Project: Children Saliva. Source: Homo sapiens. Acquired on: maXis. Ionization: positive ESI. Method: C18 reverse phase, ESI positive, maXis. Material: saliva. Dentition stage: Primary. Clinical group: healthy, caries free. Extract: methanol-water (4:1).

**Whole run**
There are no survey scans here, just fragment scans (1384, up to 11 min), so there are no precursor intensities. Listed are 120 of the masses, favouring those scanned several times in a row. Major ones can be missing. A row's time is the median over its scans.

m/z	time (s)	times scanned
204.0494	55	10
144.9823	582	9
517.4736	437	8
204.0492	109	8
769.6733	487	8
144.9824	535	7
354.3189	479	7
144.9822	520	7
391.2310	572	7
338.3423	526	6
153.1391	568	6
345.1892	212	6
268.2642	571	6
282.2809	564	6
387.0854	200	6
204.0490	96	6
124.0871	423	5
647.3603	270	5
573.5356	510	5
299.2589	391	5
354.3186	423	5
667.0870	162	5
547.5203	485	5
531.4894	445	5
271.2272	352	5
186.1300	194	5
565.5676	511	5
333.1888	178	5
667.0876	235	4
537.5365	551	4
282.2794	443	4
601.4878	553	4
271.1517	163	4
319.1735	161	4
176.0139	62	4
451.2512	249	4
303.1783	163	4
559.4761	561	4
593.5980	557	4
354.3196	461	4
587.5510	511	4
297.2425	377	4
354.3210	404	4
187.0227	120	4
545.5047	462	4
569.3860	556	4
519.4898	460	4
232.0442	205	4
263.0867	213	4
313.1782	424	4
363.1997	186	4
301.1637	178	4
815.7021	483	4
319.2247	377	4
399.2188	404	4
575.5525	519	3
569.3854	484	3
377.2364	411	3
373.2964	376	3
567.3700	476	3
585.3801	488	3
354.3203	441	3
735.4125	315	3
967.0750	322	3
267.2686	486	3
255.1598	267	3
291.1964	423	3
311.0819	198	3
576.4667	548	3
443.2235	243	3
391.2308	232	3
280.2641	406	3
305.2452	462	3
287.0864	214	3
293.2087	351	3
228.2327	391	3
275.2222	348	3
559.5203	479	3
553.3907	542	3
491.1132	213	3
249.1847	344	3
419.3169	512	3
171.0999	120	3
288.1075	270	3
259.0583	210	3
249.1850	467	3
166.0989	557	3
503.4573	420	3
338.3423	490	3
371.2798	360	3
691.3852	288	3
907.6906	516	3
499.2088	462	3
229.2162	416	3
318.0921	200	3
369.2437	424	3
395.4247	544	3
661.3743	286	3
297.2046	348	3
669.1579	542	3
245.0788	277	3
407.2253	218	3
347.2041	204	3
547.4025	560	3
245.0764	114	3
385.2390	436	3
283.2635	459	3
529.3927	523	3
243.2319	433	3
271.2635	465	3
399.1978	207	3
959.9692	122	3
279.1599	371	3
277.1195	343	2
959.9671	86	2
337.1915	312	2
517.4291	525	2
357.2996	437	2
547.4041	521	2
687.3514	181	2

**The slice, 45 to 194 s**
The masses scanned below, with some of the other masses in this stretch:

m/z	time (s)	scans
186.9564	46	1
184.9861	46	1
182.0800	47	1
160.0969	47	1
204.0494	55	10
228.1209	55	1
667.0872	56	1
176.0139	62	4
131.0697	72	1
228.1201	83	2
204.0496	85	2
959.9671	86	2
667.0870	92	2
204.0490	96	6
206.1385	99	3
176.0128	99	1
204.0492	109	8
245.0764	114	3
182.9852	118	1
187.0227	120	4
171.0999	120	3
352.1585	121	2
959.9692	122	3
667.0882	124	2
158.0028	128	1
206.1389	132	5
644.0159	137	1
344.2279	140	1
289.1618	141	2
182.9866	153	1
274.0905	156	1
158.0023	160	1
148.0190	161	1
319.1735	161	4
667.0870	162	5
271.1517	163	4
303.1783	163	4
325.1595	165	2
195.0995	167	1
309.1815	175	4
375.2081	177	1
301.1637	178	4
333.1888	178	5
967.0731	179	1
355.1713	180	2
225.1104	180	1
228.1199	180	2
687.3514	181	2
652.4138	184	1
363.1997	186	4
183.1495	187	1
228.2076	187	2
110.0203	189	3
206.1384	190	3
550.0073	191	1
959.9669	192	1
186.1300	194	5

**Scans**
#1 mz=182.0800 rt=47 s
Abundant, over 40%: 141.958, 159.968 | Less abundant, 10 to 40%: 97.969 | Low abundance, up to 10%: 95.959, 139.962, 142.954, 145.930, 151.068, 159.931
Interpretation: Ion formula probably C7H13NNaO3+. This ion alone may not settle the call. Some main peaks are unassigned, so the spectrum may be mixed.

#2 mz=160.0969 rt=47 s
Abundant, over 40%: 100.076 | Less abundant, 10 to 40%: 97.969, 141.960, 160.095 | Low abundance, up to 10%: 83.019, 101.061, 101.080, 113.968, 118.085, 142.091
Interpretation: Likely formula C7H13NO3 ([M+H]+, ion C7H14NO3+). This scan alone may not settle the call.
Peak formulas, by exact mass:
- 160.095 C7H14NO3+ (precursor)
- 118.085 C5H12NO2+ loss of C2H2O
- 100.076 C5H10NO+ loss of C2H4O2
Candidates for C7H13NO3 [M+H]+, with the chance of each:
- C2:0 N-Acyl 5-aminovaleric acid, CC(=O)NCCCCC(=O)O: 0.23
- something else: 0.77

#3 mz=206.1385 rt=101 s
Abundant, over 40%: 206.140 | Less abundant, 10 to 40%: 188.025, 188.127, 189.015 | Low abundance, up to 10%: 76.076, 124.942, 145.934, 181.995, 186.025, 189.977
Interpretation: Ion formula probably C9H20NO4+. This scan alone may not settle the call.

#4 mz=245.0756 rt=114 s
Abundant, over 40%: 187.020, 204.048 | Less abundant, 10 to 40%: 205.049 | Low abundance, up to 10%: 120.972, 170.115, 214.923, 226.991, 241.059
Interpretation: Tentatively 4-(2-Aminoethyl)benzenesulfonyl fluoride, NCCc1ccc(S(=O)(=O)F)cc1 (C8H10FNO2S, [M+CH3CN+H]+). This ion alone may not settle the call.
Peak formulas, by exact mass:
- 204.048 C8H11FNO2S+ loss of C2H3N

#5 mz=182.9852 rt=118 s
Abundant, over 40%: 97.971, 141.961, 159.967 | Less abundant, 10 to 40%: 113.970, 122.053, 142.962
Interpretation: Likely inorganic or metal-containing ion.

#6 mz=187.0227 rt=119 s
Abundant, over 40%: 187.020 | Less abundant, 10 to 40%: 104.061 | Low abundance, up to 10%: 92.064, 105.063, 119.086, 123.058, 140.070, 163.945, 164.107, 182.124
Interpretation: No formula scored well. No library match.

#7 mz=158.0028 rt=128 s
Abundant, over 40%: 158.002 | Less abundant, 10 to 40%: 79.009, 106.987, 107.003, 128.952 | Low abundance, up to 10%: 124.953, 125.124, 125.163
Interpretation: Likely inorganic or metal-containing ion. This scan alone may not settle the call.

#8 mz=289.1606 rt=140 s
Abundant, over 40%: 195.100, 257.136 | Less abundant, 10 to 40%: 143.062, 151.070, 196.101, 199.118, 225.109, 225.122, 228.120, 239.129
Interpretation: Tentatively COCN(CO)c1nc(N)nc(N(COC)COC)n1 (C10H20N6O4, [M+H]+). This scan alone may not settle the call.
Peak formulas, by exact mass:
- 257.136 C9H17N6O3+ loss of CH4O
- 228.120 C9H16N4O3+•
- 225.122 C9H15N5O2+•
- 225.109 C8H13N6O2+
- 199.118 C8H15N4O2+ loss of C2H6N2O2
- 195.100 C9H13N3O2+•
Candidates for C10H20N6O4 [M+H]+, with the chance of each:
- COCN(CO)c1nc(N)nc(N(COC)COC)n1: 0.53
- COCNc1nc(N(C)OC)nc(N(COC)OC)n1: 0.04
- COCNc1nc(NCOC)nc(N(CO)COC)n1: 0.03
- something else: 0.40

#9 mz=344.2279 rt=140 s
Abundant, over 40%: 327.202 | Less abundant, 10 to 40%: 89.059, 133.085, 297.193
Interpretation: Tentatively heptaethylene glycol, OCCOCCOCCOCCOCCOCCOCCO (C14H30O8, [M+NH4]+). The call may need more than this one scan.
Peak formulas, by exact mass:
- 327.202 C14H31O8+ loss of NH3
- 297.193 C13H29O7+ loss of CH5NO
- 133.085 C6H13O3+
- 89.059 C4H9O2+
Candidates for C14H30O8 [M+NH4]+, with the chance of each:
- heptaethylene glycol, OCCOCCOCCOCCOCCOCCOCCO: 0.59
- something else: 0.41

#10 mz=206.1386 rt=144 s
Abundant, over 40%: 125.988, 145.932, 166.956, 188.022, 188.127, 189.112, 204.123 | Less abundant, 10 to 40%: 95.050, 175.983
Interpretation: Losses from the precursor: NH3 to 189.112, H2O to 188.127. No formula scored well. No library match.

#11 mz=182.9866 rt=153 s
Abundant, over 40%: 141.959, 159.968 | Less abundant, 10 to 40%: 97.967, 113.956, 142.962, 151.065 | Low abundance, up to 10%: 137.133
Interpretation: Reads as iron adduct ion (FeC5H7N2O2+).

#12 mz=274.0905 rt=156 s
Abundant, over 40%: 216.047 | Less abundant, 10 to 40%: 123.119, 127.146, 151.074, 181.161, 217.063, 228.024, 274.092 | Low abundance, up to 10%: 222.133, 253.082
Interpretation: Ranked ion formulas (unconfirmed): C15H16NO2S+ 0.20. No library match.

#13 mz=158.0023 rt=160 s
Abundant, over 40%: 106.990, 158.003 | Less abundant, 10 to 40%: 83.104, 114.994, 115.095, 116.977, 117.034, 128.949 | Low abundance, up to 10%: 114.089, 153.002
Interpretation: Likely inorganic or metal-containing ion. This scan alone may not settle the call.

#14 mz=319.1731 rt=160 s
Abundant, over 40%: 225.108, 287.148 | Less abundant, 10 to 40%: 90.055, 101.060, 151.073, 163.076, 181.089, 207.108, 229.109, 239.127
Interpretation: Tentatively COCN(CO)c1nc(NCO)nc(N(COC)COC)n1 or a related isomer (C11H22N6O5, [M+H]+). This scan alone may not settle the call.
Peak formulas, by exact mass:
- 287.148 C10H19N6O4+ loss of CH4O
- 225.108 C8H13N6O2+
- 207.108 C6H15N4O4+
- 101.060 C5H9O2+
- 90.055 C3H8NO2+
Candidates for C11H22N6O5 [M+H]+, with the chance of each:
- COCN(CO)c1nc(NCO)nc(N(COC)COC)n1: 0.24
- COCNc1nc(N(CO)COC)nc(N(CO)COC)n1: 0.19
- something else: 0.57

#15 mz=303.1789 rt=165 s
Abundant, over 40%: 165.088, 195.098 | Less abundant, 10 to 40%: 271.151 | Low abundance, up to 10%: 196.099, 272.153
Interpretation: Ion formula probably C11H23N6O4+. This scan alone may not settle the call.

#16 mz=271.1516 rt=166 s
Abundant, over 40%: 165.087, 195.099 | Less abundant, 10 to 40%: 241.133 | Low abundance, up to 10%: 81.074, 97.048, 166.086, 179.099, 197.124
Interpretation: Ion formula probably C10H19N6O3+. This ion alone may not settle the call.
Peak formulas, by exact mass:
- 195.099 C7H11N6O+ loss of C3H8O2

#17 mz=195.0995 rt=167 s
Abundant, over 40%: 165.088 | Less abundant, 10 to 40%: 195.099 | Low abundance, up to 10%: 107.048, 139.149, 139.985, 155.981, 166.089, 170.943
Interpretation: Ion formula probably C9H16NaO3+. This scan alone may not settle the call.
Peak formulas, by exact mass:
- 195.099 C9H16NaO3+ (precursor)
- 165.088 C8H14NaO2+ loss of CH2O
- 107.048 C7H7O+

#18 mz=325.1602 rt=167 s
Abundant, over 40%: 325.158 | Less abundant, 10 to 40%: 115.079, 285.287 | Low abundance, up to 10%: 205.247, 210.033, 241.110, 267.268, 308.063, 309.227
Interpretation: Ion formula C11H22N6NaO4+; adduct and structure open. This ion alone may not settle the call.

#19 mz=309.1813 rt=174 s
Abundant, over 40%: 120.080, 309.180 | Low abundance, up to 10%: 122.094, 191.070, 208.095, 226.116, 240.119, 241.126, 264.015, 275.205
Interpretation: Tentatively Bestatin, CC(C)CC(NC(=O)C(O)C(N)Cc1ccccc1)C(=O)O or a related isomer (C16H24N2O4, [M+H]+).
Peak formulas, by exact mass:
- 309.180 C16H25N2O4+ (precursor)
- 191.070 C11H11O3+
- 120.080 C8H10N+
Candidates for C16H24N2O4 [M+H]+, with the chance of each:
- Bestatin, CC(C)CC(NC(=O)C(O)C(N)Cc1ccccc1)C(=O)O: 0.32
- something else: 0.68

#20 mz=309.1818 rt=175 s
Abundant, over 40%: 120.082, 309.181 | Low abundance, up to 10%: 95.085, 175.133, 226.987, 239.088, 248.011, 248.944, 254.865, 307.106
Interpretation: Likely formula C16H24N2O4 ([M+H]+, ion C16H25N2O4+).

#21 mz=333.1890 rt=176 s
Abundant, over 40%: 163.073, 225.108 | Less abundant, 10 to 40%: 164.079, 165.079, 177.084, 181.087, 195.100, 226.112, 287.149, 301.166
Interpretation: Likely formula C12H24N6O5 ([M+H]+, ion C12H25N6O5+).

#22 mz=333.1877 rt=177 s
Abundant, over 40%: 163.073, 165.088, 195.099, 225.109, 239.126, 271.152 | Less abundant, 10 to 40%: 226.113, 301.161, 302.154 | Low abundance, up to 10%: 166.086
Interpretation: Likely formula C12H24N6O5 ([M+H]+, ion C12H25N6O5+).
Peak formulas, by exact mass:
- 301.161 C11H21N6O4+ loss of CH4O
- 239.126 C9H15N6O2+
- 195.099 C9H13N3O2+•
- 166.086 C9H12NO2+
- 165.088 C6H9N6+
- 163.073 C6H7N6+
Candidates for C12H24N6O5 [M+H]+, with the chance of each:
- COCN(COC)c1nc(NCO)nc(N(COC)COC)n1: 0.47
- COCNc1nc(N(CO)COC)nc(N(COC)COC)n1: 0.30
- something else: 0.23

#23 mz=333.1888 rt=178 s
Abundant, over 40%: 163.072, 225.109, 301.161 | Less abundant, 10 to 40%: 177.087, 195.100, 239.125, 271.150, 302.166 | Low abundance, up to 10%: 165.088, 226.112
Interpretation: Likely formula C12H24N6O5 ([M+H]+, ion C12H25N6O5+).
Peak formulas, by exact mass:
- 301.161 C11H21N6O4+ loss of CH4O
- 271.150 C10H19N6O3+ loss of C2H6O2
- 239.125 C9H15N6O2+
- 195.100 C9H13N3O2+•
Candidates for C12H24N6O5 [M+H]+, with the chance of each:
- COCN(COC)c1nc(NCO)nc(N(COC)COC)n1: 0.47
- COCNc1nc(N(CO)COC)nc(N(COC)COC)n1: 0.30
- something else: 0.23

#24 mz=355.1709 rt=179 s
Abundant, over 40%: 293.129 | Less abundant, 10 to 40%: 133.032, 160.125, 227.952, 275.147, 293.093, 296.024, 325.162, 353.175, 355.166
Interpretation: Appears at about the same time as scan 21, and the two masses fit one molecule, C12H24N6O5, as [M+H]+ there and [M+Na]+ here. So this ion is probably C12H24N6NaO5+.

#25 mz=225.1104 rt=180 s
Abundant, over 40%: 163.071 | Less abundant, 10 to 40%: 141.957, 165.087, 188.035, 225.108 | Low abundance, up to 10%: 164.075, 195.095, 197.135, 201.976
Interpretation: Ion formula C10H18NaO4+; adduct and structure open. This scan alone may not settle the call. Some main peaks are unassigned, so the spectrum may be mixed.

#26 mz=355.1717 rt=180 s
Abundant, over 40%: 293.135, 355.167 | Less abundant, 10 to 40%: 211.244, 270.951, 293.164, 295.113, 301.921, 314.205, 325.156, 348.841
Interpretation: Elutes with scan 21, and the two masses fit one molecule, C12H24N6O5, as [M+H]+ there and [M+Na]+ here. The ion is then C12H24N6NaO5+.

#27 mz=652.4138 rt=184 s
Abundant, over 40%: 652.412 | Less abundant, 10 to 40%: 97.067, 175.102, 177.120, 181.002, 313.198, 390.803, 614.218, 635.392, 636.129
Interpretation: Ion formula C28H62NO15+; adduct and structure open. This scan alone may not settle the call. Some main peaks are unassigned, so the spectrum may be mixed.

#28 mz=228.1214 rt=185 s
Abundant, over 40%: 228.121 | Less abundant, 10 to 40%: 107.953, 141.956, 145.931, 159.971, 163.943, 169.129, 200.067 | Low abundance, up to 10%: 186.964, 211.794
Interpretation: Ion formula C9H19NNaO4+; adduct and structure open. This ion alone may not settle the call.

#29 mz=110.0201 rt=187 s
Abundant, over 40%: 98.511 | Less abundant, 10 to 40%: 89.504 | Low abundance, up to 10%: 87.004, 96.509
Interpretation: Likely inorganic or metal-containing ion. This scan alone may not settle the call.

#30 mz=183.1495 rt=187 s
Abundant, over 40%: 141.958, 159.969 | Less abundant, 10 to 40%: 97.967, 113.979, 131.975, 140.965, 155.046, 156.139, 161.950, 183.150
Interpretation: Ion formula C10H19N2O+; adduct and structure open. This scan alone may not settle the call. Some main peaks are unassigned, so the spectrum may be mixed.

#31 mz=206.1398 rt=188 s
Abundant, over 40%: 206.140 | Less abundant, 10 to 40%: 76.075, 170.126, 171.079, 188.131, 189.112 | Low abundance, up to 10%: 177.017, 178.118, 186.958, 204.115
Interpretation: Ion formula probably C9H20NO4+.

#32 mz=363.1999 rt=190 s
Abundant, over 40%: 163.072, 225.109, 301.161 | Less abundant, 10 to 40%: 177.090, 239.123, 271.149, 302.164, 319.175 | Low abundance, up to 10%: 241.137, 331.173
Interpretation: Likely formula C13H26N6O6 ([M+H]+, ion C13H27N6O6+).
Peak formulas, by exact mass:
- 331.173 C12H23N6O5+ loss of CH4O
- 301.161 C11H21N6O4+ loss of C2H6O2
- 239.123 C8H19N2O6+
- 225.109 C7H17N2O6+
Candidates for C13H26N6O6 [M+H]+, with the chance of each:
- COCN(CO)c1nc(N(CO)COC)nc(N(COC)COC)n1: 0.51
- COCN(COC)c1nc(N(CO)CO)nc(N(COC)COC)n1: 0.08
- something else: 0.41

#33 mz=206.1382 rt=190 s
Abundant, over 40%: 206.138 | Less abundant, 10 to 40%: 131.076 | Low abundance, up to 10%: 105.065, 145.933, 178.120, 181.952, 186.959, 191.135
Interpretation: Ion formula C9H20NO4+; adduct and structure open. This scan alone may not settle the call.

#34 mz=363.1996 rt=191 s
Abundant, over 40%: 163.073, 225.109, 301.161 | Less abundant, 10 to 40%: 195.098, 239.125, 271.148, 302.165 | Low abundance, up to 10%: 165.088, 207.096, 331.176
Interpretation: Tentatively COCN(CO)c1nc(N(CO)COC)nc(N(COC)COC)n1 (C13H26N6O6, [M+H]+).
Peak formulas, by exact mass:
- 301.161 C11H21N6O4+ loss of C2H6O2
- 239.125 C11H17N3O3+•
- 225.109 C7H17N2O6+
- 163.073 C6H7N6+
Candidates for C13H26N6O6 [M+H]+, with the chance of each:
- COCN(CO)c1nc(N(CO)COC)nc(N(COC)COC)n1: 0.51
- COCN(COC)c1nc(N(CO)CO)nc(N(COC)COC)n1: 0.08
- something else: 0.41

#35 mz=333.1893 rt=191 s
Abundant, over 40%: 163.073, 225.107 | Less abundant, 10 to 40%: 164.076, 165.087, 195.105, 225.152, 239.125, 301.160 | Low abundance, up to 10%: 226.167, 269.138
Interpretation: Likely formula C12H24N6O5 ([M+H]+, ion C12H25N6O5+).
Peak formulas, by exact mass:
- 301.160 C11H21N6O4+ loss of CH4O
- 239.125 C9H15N6O2+
- 226.167 C10H20N5O+
- 165.087 C5H13N2O4+
- 163.073 C6H7N6+
Candidates for C12H24N6O5 [M+H]+, with the chance of each:
- COCN(COC)c1nc(NCO)nc(N(COC)COC)n1: 0.28
- COCNc1nc(N(CO)COC)nc(N(COC)COC)n1: 0.24
- COCN(C)c1nc(N(CO)COC)nc(N(CO)COC)n1: 0.10
- something else: 0.38

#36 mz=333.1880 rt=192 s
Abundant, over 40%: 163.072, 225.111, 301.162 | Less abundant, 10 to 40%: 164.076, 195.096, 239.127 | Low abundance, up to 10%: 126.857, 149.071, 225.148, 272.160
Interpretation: Likely formula C12H24N6O5 ([M+H]+, ion C12H25N6O5+).
Peak formulas, by exact mass:
- 301.162 C11H21N6O4+ loss of CH4O
- 239.127 C11H17N3O3+•
- 225.111 C10H15N3O3+•
- 149.071 C8H9N2O+
Candidates for C12H24N6O5 [M+H]+, with the chance of each:
- COCN(COC)c1nc(NCO)nc(N(COC)COC)n1: 0.28
- COCNc1nc(N(CO)COC)nc(N(COC)COC)n1: 0.24
- COCN(C)c1nc(N(CO)COC)nc(N(CO)COC)n1: 0.10
- something else: 0.38

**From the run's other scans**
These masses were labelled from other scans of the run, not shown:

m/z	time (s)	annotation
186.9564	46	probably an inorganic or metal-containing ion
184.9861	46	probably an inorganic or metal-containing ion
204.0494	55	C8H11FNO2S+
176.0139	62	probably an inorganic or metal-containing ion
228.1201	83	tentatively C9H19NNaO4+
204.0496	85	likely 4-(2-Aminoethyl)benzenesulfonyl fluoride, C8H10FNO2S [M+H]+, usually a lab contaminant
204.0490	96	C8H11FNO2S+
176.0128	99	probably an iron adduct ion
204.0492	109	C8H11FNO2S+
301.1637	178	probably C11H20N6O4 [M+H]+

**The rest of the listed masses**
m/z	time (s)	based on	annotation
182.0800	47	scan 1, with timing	probably [M+Na]+ of the molecule that gives 160.0969 (C7H13NO3)
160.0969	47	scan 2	probably C7H13NO3 [M+H]+
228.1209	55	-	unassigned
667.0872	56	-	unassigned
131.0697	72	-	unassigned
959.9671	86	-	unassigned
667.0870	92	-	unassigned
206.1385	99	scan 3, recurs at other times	tentatively C9H20NO4+ (perhaps background, or a peak's tail)
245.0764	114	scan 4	tentatively 4-(2-Aminoethyl)benzenesulfonyl fluoride, C8H10FNO2S [M+CH3CN+H]+, usually a lab contaminant
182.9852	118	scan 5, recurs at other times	probably an inorganic or metal-containing ion (perhaps background, or a peak's tail)
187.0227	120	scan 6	unassigned
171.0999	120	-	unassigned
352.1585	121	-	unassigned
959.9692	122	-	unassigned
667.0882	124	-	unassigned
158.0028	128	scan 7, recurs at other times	probably an inorganic or metal-containing ion (perhaps background, or a peak's tail)
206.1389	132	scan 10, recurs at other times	unassigned (perhaps background, or a peak's tail)
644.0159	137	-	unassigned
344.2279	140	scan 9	tentatively heptaethylene glycol, C14H30O8 [M+NH4]+, usually a lab contaminant
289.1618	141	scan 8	tentatively COCN(CO)c1nc(N)nc(N(COC)COC)n1, C10H20N6O4 [M+H]+, usually a lab contaminant
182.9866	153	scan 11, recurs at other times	probably an iron adduct ion (perhaps background, or a peak's tail)
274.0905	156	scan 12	unassigned
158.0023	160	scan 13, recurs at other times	probably an inorganic or metal-containing ion (perhaps background, or a peak's tail)
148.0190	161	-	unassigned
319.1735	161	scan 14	tentatively COCN(CO)c1nc(NCO)nc(N(COC)COC)n1 or an isomer, C11H22N6O5 [M+H]+, usually a lab contaminant
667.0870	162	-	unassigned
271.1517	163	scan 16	tentatively C10H19N6O3+
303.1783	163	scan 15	tentatively C11H23N6O4+
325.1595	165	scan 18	probably C11H22N6NaO4+
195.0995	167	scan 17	tentatively C9H16NaO3+
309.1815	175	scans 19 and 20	tentatively Bestatin or an isomer, C16H24N2O4 [M+H]+
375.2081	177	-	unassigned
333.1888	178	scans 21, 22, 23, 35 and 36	probably C12H24N6O5 [M+H]+
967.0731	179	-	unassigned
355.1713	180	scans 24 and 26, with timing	probably [M+Na]+ of the molecule that gives 333.1888 (C12H24N6O5)
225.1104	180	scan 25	probably C10H18NaO4+ (the spectrum may be mixed)
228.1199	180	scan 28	probably C9H19NNaO4+
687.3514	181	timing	probably [2M+Na]+ of the molecule that gives 333.1888 (C12H24N6O5)
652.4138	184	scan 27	probably C28H62NO15+ (the spectrum may be mixed)
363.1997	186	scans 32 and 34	tentatively COCN(CO)c1nc(N(CO)COC)nc(N(COC)COC)n1, C13H26N6O6 [M+H]+, usually a lab contaminant
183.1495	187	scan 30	probably C10H19N2O+ (the spectrum may be mixed)
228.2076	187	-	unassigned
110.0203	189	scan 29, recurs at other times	probably an inorganic or metal-containing ion (perhaps background, or a peak's tail)
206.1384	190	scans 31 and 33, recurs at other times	tentatively C9H20NO4+ (perhaps background, or a peak's tail)
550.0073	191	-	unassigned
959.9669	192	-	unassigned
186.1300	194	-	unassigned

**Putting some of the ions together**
- At 47 s, 2 masses probably come from one molecule, C7H13NO3: 160.0969 [M+H]+ and 182.0800 [M+Na]+.
- At 178 s, 3 masses probably come from one molecule, C12H24N6O5: 333.1888 [M+H]+, 355.1713 [M+Na]+ and 687.3514 [2M+Na]+.